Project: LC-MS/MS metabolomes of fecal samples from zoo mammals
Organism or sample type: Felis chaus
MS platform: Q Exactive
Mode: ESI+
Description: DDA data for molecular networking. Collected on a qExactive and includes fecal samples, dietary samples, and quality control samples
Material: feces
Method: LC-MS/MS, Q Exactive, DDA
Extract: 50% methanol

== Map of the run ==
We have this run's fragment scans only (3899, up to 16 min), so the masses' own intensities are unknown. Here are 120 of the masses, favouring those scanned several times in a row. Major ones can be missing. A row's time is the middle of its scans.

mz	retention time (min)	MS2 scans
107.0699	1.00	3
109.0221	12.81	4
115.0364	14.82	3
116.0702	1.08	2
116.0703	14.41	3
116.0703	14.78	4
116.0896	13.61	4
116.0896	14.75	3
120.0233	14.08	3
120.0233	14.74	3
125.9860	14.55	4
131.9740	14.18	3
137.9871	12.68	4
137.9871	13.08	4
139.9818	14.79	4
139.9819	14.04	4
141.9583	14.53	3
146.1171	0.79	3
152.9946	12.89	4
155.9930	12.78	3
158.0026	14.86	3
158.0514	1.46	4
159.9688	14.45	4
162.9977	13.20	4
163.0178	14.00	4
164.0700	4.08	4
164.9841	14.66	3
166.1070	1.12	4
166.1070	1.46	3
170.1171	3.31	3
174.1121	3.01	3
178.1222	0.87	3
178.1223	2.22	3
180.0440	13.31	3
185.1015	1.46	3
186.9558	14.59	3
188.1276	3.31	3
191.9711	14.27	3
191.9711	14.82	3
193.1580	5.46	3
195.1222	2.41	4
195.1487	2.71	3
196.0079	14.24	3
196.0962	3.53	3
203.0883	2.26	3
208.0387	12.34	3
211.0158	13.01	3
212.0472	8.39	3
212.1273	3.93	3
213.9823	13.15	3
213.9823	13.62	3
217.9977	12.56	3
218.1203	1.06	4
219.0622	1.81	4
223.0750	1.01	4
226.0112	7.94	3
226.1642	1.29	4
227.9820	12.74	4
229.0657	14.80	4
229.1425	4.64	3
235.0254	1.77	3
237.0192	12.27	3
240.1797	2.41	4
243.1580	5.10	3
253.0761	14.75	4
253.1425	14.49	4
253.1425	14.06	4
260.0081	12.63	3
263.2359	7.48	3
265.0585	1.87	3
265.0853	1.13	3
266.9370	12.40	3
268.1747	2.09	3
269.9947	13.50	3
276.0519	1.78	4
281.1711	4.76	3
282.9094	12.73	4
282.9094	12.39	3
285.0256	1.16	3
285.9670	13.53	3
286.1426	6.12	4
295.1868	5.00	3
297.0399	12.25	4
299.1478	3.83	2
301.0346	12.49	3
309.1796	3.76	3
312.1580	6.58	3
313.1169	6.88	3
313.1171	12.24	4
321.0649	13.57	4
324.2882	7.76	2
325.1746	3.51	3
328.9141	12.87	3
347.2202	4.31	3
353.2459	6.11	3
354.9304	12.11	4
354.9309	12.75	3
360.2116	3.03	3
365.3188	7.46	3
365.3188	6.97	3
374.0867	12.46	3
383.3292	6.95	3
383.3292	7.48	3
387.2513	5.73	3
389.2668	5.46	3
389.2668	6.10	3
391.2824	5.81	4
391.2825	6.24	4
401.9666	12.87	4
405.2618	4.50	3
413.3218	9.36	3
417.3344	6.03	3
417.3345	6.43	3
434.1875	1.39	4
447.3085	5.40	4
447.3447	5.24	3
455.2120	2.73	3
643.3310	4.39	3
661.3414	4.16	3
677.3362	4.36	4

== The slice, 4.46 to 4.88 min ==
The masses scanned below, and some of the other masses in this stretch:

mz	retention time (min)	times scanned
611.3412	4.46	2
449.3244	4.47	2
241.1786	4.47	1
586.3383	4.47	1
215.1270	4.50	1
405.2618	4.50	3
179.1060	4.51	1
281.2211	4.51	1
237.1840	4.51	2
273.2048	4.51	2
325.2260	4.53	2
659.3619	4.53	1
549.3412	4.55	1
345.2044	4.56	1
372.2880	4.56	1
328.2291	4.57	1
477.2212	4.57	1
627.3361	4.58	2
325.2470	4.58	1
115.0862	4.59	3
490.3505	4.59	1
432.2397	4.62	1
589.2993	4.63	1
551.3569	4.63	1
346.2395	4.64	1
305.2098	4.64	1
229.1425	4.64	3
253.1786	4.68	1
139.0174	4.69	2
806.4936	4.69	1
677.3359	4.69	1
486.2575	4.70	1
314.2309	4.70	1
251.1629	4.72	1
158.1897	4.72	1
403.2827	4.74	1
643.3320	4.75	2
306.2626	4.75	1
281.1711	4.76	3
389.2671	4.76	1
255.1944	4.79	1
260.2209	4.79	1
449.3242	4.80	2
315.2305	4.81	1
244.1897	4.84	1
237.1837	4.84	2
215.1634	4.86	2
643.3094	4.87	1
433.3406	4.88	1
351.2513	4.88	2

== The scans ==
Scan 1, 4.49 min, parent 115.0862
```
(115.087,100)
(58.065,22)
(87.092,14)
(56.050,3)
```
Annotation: [M+H]+ of C5H10N2O; best candidate, uncertain: 1,3-Dimethyl-2-imidazolidinone, CN1CCN(C)C1=O. (p = 0.68).
Possible structures for C5H10N2O [M+H]+ (probability): 1,3-Dimethyl-2-imidazolidinone, CN1CCN(C)C1=O, p=0.68; 1-methylpiperazin-2-one, CN1CCNCC1=O, p=0.07; something else, p=0.25
Peak assignments: m/z 115.087 precursor; m/z 87.092 C4H11N2+ loss of CO; m/z 58.065 C3H8N+ loss of C2H3NO; m/z 56.050 C3H6N+ loss of C2H5NO

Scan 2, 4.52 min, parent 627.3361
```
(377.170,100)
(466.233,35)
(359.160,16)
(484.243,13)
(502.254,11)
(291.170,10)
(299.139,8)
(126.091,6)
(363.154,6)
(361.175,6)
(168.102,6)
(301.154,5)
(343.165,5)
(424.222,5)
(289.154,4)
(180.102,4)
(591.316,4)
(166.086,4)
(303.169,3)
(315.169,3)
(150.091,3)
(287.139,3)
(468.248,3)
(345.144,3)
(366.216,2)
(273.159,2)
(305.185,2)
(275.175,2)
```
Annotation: Ion C33H47N4O8+, likely [M+H]+ of C33H46N4O8; structure open. (p = 0.91). Likely class: Tetrapyrroles and derivatives.
Peak assignments: m/z 591.316 C33H43N4O6+ loss of 2 H2O; m/z 502.254 C26H36N3O7+; m/z 484.243 C26H34N3O6+; m/z 466.233 C26H32N3O5+; m/z 424.222 C24H30N3O4+; m/z 377.170 C19H25N2O6+; m/z 363.154 C18H23N2O6+; m/z 361.175 C19H25N2O5+; m/z 359.160 C19H23N2O5+; m/z 343.165 C19H23N2O4+; m/z 301.154 C17H21N2O3+; m/z 299.139 C17H19N2O3+; m/z 291.170 C16H23N2O3+; m/z 289.154 C16H21N2O3+; m/z 180.102 C10H14NO2+; m/z 168.102 C9H14NO2+; m/z 126.091 C7H12NO+

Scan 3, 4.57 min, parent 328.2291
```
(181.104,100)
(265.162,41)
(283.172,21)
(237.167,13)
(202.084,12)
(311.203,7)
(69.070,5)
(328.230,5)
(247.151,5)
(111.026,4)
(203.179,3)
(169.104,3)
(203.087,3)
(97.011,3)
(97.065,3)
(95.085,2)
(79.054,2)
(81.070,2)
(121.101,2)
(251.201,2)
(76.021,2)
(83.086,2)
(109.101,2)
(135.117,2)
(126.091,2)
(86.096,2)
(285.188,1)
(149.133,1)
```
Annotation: Ion C18H34NO2S+, likely [M+NH4]+ of C18H30O2S; structure open. (p = 0.91).
Possible structures for C18H30O2S [M+NH4]+ (probability): 8-(5-hexylthiophen-2-yl)octanoic acid, CCCCCCc1ccc(CCCCCCCC(=O)O)s1, p=0.24; something else, p=0.76
Peak assignments: m/z 328.230 precursor; m/z 311.203 C18H31O2S+ loss of NH3; m/z 283.172 C16H27O2S+ loss of C2H7N; m/z 265.162 C16H25OS+; m/z 247.151 C16H23S+; m/z 237.167 C15H25S+ loss of C3H9NO2; m/z 181.104 C11H17S+; m/z 111.026 C6H7S+; m/z 69.070 C5H9+

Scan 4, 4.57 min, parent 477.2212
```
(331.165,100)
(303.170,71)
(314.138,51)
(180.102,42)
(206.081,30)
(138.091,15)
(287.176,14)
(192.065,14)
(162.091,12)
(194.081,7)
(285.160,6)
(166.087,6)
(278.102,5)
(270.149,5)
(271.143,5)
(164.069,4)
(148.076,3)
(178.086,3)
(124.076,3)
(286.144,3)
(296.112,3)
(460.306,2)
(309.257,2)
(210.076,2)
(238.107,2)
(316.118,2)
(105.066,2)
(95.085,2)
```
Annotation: Losses from the precursor: C6H10O4 to 331.165. Tentative formulas, best first: C24H33N2O8+, score 0.65. If C24H33N2O8+: peaks explained: 331.165 C18H23N2O4+, 314.138 C18H20NO4+, 303.170 C17H23N2O3+, 287.176 C17H23N2O2+, 285.160 C17H21N2O2+, 278.102 C14H16NO5+, 271.143 C16H19N2O2+, 270.149 C17H20NO2+, 206.081 C11H12NO3+, 194.081 C10H12NO3+, 192.065 C10H10NO3+, 180.102 C10H14NO2+, 166.087 C9H12NO2+, 162.091 C10H12NO+, 138.091 C8H12NO+. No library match.

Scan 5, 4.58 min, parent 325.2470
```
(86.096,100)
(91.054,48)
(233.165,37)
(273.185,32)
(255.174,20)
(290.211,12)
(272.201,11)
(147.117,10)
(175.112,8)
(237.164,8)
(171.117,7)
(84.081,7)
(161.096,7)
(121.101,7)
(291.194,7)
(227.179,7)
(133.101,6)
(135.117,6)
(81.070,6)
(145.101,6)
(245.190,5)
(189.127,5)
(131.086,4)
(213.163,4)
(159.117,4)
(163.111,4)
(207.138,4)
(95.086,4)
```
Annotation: Losses from the precursor: H2O + NH3 to 290.211. Fragments with one fitting formula: 147.117 C11H15+, 135.117 C10H15+, 133.101 C10H13+, 121.101 C9H13+, 91.054 C7H7+, 86.096 C5H12N+, 84.081 C5H10N+, 81.070 C6H9+. Commonly read as 91.054 (benzyl or tropylium), 86.096 (leucine or isoleucine immonium), though other structures fit. Tentative formulas, best first: C18H33N2O3+, score 0.20. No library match.

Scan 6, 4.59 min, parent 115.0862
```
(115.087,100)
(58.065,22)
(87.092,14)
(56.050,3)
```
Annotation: [M+H]+ of C5H10N2O; best candidate, uncertain: 1,3-Dimethyl-2-imidazolidinone, CN1CCN(C)C1=O. (p = 0.68).
Possible structures for C5H10N2O [M+H]+ (probability): 1,3-Dimethyl-2-imidazolidinone, CN1CCN(C)C1=O, p=0.68; 1-methylpiperazin-2-one, CN1CCNCC1=O, p=0.07; something else, p=0.25
Peak assignments: m/z 115.087 precursor; m/z 87.092 C4H11N2+ loss of CO; m/z 58.065 C3H8N+ loss of C2H3NO; m/z 56.050 C3H6N+ loss of C2H5NO

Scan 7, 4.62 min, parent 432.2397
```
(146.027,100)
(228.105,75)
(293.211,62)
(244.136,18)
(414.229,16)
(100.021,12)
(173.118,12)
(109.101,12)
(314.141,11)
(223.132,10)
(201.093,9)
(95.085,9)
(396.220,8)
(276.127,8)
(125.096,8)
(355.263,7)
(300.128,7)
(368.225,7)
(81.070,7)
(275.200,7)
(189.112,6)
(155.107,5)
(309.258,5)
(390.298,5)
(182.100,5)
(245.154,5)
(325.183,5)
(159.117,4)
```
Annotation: Ion C21H38NO6S+, likely [M+H]+ of C21H37NO6S; structure open. (p = 0.88).
Possible structures for C21H37NO6S [M+H]+ (probability): CCCCCC(O)C(C=CC(=O)CCCCCCCC(=O)O)SCC(N)C(=O)O (in silico), p=0.13; CCCCCC1OC1C(CC(=O)CCCCCCCC(=O)O)SCC(N)C(=O)O (in silico), p=0.07; something else, p=0.80
Peak assignments: m/z 414.229 C21H36NO5S+ loss of H2O; m/z 396.220 C21H34NO4S+ loss of 2 H2O; m/z 368.225 C20H34NO3S+ loss of CH2O2 + H2O; m/z 325.183 C18H29O3S+; m/z 314.141 C15H24NO4S+; m/z 293.211 C18H29O3+; m/z 276.127 C12H22NO4S+; m/z 275.200 C18H27O2+; m/z 244.136 C12H22NO2S+; m/z 228.105 C11H18NO2S+; m/z 223.132 C13H19O3+; m/z 201.093 C10H17O2S+; m/z 189.112 C9H17O4+; m/z 182.100 C10H16NS+; m/z 173.118 C9H17O3+; m/z 159.117 C12H15+; m/z 155.107 C9H15O2+; m/z 146.027 C5H8NO2S+; m/z 125.096 C8H13O+; m/z 109.101 C8H13+; m/z 100.021 C4H6NS+; m/z 95.085 C7H11+; m/z 81.070 C6H9+

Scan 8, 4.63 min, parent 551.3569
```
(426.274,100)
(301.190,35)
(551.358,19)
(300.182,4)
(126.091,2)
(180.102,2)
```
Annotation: [M+H]+ of C32H46N4O4; best candidate, uncertain: COC1CN(C)C(=O)c2cc(NC(=O)NC3CCCCC3)ccc2OCC(C)N(CCc2ccccc2)CC1C. This scan alone may not settle the call. (p = 0.54).
Possible structures for C32H46N4O4 [M+H]+ (probability): COC1CN(C)C(=O)c2cc(NC(=O)NC3CCCCC3)ccc2OCC(C)N(CCc2ccccc2)CC1C, p=0.54; something else, p=0.46
Peak assignments: m/z 551.358 precursor; m/z 426.274 C25H36N3O3+; m/z 301.190 C18H25N2O2+

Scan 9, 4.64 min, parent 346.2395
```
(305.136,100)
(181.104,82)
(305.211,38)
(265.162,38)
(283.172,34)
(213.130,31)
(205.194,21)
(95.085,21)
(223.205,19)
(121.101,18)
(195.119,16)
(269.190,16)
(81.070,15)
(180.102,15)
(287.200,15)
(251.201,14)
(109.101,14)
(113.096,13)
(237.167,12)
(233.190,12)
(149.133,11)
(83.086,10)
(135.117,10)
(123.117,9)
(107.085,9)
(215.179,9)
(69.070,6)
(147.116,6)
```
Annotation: Best ion formula, uncertain: C18H36NO3S+. This ion alone may not settle the call. (p = 0.90).
Peak assignments: m/z 283.172 C16H27O2S+; m/z 265.162 C16H25OS+; m/z 251.201 C16H27O2+; m/z 237.167 C15H25S+; m/z 233.190 C16H25O+; m/z 223.205 C15H27O+; m/z 215.179 C16H23+; m/z 213.130 C12H21OS+; m/z 205.194 C15H25+; m/z 181.104 C11H17S+; m/z 180.102 C10H14NO2+; m/z 149.133 C11H17+; m/z 147.116 C11H15+; m/z 135.117 C10H15+; m/z 123.117 C9H15+; m/z 121.101 C9H13+; m/z 113.096 C7H13O+; m/z 109.101 C8H13+; m/z 107.085 C8H11+; m/z 95.085 C7H11+; m/z 83.086 C6H11+; m/z 81.070 C6H9+; m/z 69.070 C5H9+

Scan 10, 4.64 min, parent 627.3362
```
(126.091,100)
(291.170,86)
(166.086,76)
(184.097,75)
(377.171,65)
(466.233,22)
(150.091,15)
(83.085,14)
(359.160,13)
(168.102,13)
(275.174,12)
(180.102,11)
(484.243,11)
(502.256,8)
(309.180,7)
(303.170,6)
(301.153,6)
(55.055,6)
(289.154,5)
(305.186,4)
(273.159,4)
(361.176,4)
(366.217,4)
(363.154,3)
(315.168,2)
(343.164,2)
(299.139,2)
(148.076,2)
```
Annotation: Ion C33H47N4O8+, likely [M+H]+ of C33H46N4O8; structure open. (p = 0.80). Likely class: Tetrapyrroles and derivatives.
Peak assignments: m/z 484.243 C26H34N3O6+; m/z 466.233 C26H32N3O5+; m/z 377.171 C19H25N2O6+; m/z 366.217 C22H28N3O2+; m/z 361.176 C19H25N2O5+; m/z 359.160 C19H23N2O5+; m/z 309.180 C16H25N2O4+; m/z 305.186 C17H25N2O3+; m/z 303.170 C17H23N2O3+; m/z 291.170 C16H23N2O3+; m/z 289.154 C16H21N2O3+; m/z 273.159 C16H21N2O2+; m/z 184.097 C9H14NO3+; m/z 180.102 C10H14NO2+; m/z 168.102 C9H14NO2+; m/z 166.086 C9H12NO2+; m/z 150.091 C9H12NO+; m/z 126.091 C7H12NO+; m/z 83.085 C6H11+; m/z 55.055 C4H7+

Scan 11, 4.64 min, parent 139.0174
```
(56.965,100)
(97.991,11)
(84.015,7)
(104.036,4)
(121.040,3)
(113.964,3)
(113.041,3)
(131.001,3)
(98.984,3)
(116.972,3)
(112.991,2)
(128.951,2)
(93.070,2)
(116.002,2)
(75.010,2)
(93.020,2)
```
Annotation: Reads as calcium adduct ion (CaC4H7N2O+). (p = 0.92)

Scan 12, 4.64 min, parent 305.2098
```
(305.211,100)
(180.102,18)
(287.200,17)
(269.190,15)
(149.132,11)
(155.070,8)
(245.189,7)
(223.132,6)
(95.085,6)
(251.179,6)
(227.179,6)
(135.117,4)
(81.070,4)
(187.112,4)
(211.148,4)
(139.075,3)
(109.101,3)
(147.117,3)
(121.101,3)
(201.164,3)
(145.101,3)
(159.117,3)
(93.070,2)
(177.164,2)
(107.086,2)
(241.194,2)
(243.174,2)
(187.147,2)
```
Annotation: Ion formula C19H29O3+; adduct and structure open. (p = 1.00).
Peak assignments: m/z 305.211 precursor; m/z 287.200 C19H27O2+ loss of H2O; m/z 269.190 C19H25O+ loss of 2 H2O; m/z 251.179 C19H23+ loss of 3 H2O; m/z 245.189 C17H25O+ loss of C2H4O2; m/z 243.174 C17H23O+ loss of C2H6O2; m/z 241.194 C18H25+ loss of CH2O2 + H2O; m/z 227.179 C17H23+ loss of C2H6O3; m/z 223.132 C13H19O3+ loss of C6H10; m/z 211.148 C16H19+; m/z 201.164 C15H21+; m/z 187.147 C14H19+; m/z 187.112 C13H15O+; m/z 177.164 C13H21+; m/z 159.117 C12H15+; m/z 155.070 C8H11O3+; m/z 149.132 C11H17+; m/z 147.117 C11H15+; m/z 145.101 C11H13+; m/z 139.075 C8H11O2+; m/z 135.117 C10H15+; m/z 121.101 C9H13+; m/z 109.101 C8H13+; m/z 107.086 C8H11+; m/z 95.085 C7H11+; m/z 93.070 C7H9+; m/z 81.070 C6H9+

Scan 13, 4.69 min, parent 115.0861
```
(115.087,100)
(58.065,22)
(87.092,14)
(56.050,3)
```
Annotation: [M+H]+ of C5H10N2O; best candidate, uncertain: 1,3-Dimethyl-2-imidazolidinone, CN1CCN(C)C1=O. (p = 0.68).
Possible structures for C5H10N2O [M+H]+ (probability): 1,3-Dimethyl-2-imidazolidinone, CN1CCN(C)C1=O, p=0.68; 1-methylpiperazin-2-one, CN1CCNCC1=O, p=0.07; something else, p=0.25
Peak assignments: m/z 115.087 precursor; m/z 87.092 C4H11N2+ loss of CO; m/z 58.065 C3H8N+ loss of C2H3NO; m/z 56.050 C3H6N+ loss of C2H5NO

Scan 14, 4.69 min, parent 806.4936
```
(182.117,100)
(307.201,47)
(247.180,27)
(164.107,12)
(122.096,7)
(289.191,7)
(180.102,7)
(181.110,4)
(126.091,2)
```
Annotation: Fragments with one fitting formula: 164.107 C10H14NO+, 122.096 C8H12N+. No confident formula. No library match.

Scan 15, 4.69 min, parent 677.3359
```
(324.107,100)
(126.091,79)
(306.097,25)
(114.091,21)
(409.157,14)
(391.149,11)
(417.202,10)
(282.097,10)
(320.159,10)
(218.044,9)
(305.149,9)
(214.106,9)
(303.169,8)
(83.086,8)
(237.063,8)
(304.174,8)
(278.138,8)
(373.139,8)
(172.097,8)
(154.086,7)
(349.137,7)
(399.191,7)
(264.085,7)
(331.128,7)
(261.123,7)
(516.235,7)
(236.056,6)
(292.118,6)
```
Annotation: Fragments with one fitting formula: 172.097 C8H14NO3+, 154.086 C8H12NO2+, 126.091 C7H12NO+, 114.091 C6H12NO+, 83.086 C6H11+. No confident formula. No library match.

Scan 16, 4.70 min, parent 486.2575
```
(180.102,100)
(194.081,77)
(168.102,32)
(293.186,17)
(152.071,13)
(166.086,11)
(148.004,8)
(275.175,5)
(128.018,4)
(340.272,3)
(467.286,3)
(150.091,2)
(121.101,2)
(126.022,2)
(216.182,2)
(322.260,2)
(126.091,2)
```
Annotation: Ion C26H36N3O6+, likely [M+H]+ of C26H35N3O6; structure open. (p = 0.80).
Possible structures for C26H35N3O6 [M+H]+ (probability): CCC1C(=O)NC(Cc2[nH]c(Cc3[nH]c(C=O)c(C)c3CCC(=O)O)c(CCC(=O)O)c2C)C1C (in silico), p=0.12; something else, p=0.88
Peak assignments: m/z 293.186 C16H25N2O3+; m/z 275.175 C16H23N2O2+; m/z 194.081 C10H12NO3+; m/z 180.102 C10H14NO2+; m/z 168.102 C9H14NO2+; m/z 166.086 C9H12NO2+; m/z 152.071 C8H10NO2+; m/z 128.018 CH6NO6+

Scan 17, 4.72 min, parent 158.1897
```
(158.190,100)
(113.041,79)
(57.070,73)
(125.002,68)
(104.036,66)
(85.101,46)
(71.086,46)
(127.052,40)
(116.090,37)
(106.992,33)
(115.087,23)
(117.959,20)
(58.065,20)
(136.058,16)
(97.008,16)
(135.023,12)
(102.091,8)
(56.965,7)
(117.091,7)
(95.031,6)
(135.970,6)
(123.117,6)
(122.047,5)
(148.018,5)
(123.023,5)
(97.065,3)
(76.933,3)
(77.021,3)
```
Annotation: Ion formula C10H24N+; adduct and structure open.

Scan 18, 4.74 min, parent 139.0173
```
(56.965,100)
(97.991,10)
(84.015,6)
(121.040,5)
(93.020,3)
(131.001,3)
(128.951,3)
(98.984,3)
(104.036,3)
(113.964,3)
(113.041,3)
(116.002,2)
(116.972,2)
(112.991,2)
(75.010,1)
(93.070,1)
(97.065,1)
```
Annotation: Reads as calcium adduct ion (CaC4H7N2O+). (p = 0.92)

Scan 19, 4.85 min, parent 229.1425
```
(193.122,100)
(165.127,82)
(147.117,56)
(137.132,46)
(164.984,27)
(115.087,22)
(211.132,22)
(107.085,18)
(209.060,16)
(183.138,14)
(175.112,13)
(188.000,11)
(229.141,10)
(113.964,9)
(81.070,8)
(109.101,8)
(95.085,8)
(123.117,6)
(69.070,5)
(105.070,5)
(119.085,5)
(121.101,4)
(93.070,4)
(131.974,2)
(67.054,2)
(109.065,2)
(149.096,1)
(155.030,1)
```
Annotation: Tentatively the lipid FA 12:2;O2 (C12H20O4, [M+H]+). (p = 0.52).
Peak assignments: m/z 229.141 precursor; m/z 211.132 C12H19O3+ loss of H2O; m/z 193.122 C12H17O2+ loss of 2 H2O; m/z 183.138 C11H19O2+ loss of CH2O2; m/z 175.112 C12H15O+ loss of 3 H2O; m/z 165.127 C11H17O+ loss of CH2O2 + H2O; m/z 147.117 C11H15+; m/z 137.132 C10H17+ loss of C2H4O4; m/z 123.117 C9H15+; m/z 121.101 C9H13+; m/z 119.085 C9H11+; m/z 109.101 C8H13+; m/z 107.085 C8H11+; m/z 105.070 C8H9+; m/z 95.085 C7H11+; m/z 93.070 C7H9+; m/z 81.070 C6H9+; m/z 69.070 C5H9+

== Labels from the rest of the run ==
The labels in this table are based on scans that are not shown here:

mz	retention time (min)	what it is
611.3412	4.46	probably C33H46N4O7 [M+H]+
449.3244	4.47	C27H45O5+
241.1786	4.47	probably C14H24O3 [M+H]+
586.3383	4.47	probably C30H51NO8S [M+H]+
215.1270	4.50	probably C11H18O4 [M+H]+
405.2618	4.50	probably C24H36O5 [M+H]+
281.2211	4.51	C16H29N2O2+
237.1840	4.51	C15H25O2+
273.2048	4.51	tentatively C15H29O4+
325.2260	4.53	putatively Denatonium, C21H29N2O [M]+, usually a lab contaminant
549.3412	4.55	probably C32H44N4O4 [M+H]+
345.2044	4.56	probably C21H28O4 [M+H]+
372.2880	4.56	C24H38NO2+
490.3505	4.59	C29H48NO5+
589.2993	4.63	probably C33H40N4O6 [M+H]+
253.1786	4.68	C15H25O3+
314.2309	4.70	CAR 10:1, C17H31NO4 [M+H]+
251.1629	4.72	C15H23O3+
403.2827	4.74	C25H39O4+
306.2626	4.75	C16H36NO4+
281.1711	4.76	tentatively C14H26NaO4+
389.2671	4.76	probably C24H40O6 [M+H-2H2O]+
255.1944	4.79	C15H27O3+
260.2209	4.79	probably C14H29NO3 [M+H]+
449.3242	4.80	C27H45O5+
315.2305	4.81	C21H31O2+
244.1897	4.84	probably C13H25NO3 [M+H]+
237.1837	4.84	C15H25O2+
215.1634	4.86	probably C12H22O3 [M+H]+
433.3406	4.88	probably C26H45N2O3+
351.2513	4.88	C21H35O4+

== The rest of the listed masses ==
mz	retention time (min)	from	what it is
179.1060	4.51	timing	probably [M+H-2H2O]+ of the molecule that gives 215.1270 (C11H18O4)
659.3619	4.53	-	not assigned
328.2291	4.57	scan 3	probably C18H30O2S [M+NH4]+
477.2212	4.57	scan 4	not assigned
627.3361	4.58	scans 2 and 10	probably C33H46N4O8 [M+H]+
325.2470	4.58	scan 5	not assigned
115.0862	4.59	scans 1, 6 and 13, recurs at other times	tentatively 1,3-Dimethyl-2-imidazolidinone, C5H10N2O [M+H]+ (perhaps background, or a peak's tail)
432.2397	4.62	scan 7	probably C21H37NO6S [M+H]+
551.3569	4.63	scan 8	tentatively COC1CN(C)C(=O)c2cc(NC(=O)NC3CCCCC3)ccc2OCC(C)N(CCc2ccccc2)CC1C, C32H46N4O4 [M+H]+
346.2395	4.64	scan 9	tentatively C18H36NO3S+
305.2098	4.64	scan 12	C19H29O3+
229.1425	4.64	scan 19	tentatively FA 12:2;O2, C12H20O4 [M+H]+
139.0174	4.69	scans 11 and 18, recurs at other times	probably a calcium adduct ion (perhaps background, or a peak's tail)
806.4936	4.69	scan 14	not assigned
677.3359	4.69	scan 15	not assigned
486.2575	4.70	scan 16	probably C26H35N3O6 [M+H]+
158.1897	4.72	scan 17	probably C10H24N+
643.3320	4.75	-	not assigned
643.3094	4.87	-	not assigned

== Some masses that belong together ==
- At 4.50 min, 2 masses probably come from one molecule, C11H18O4: 215.1270 [M+H]+ and 179.1060 [M+H-2H2O]+.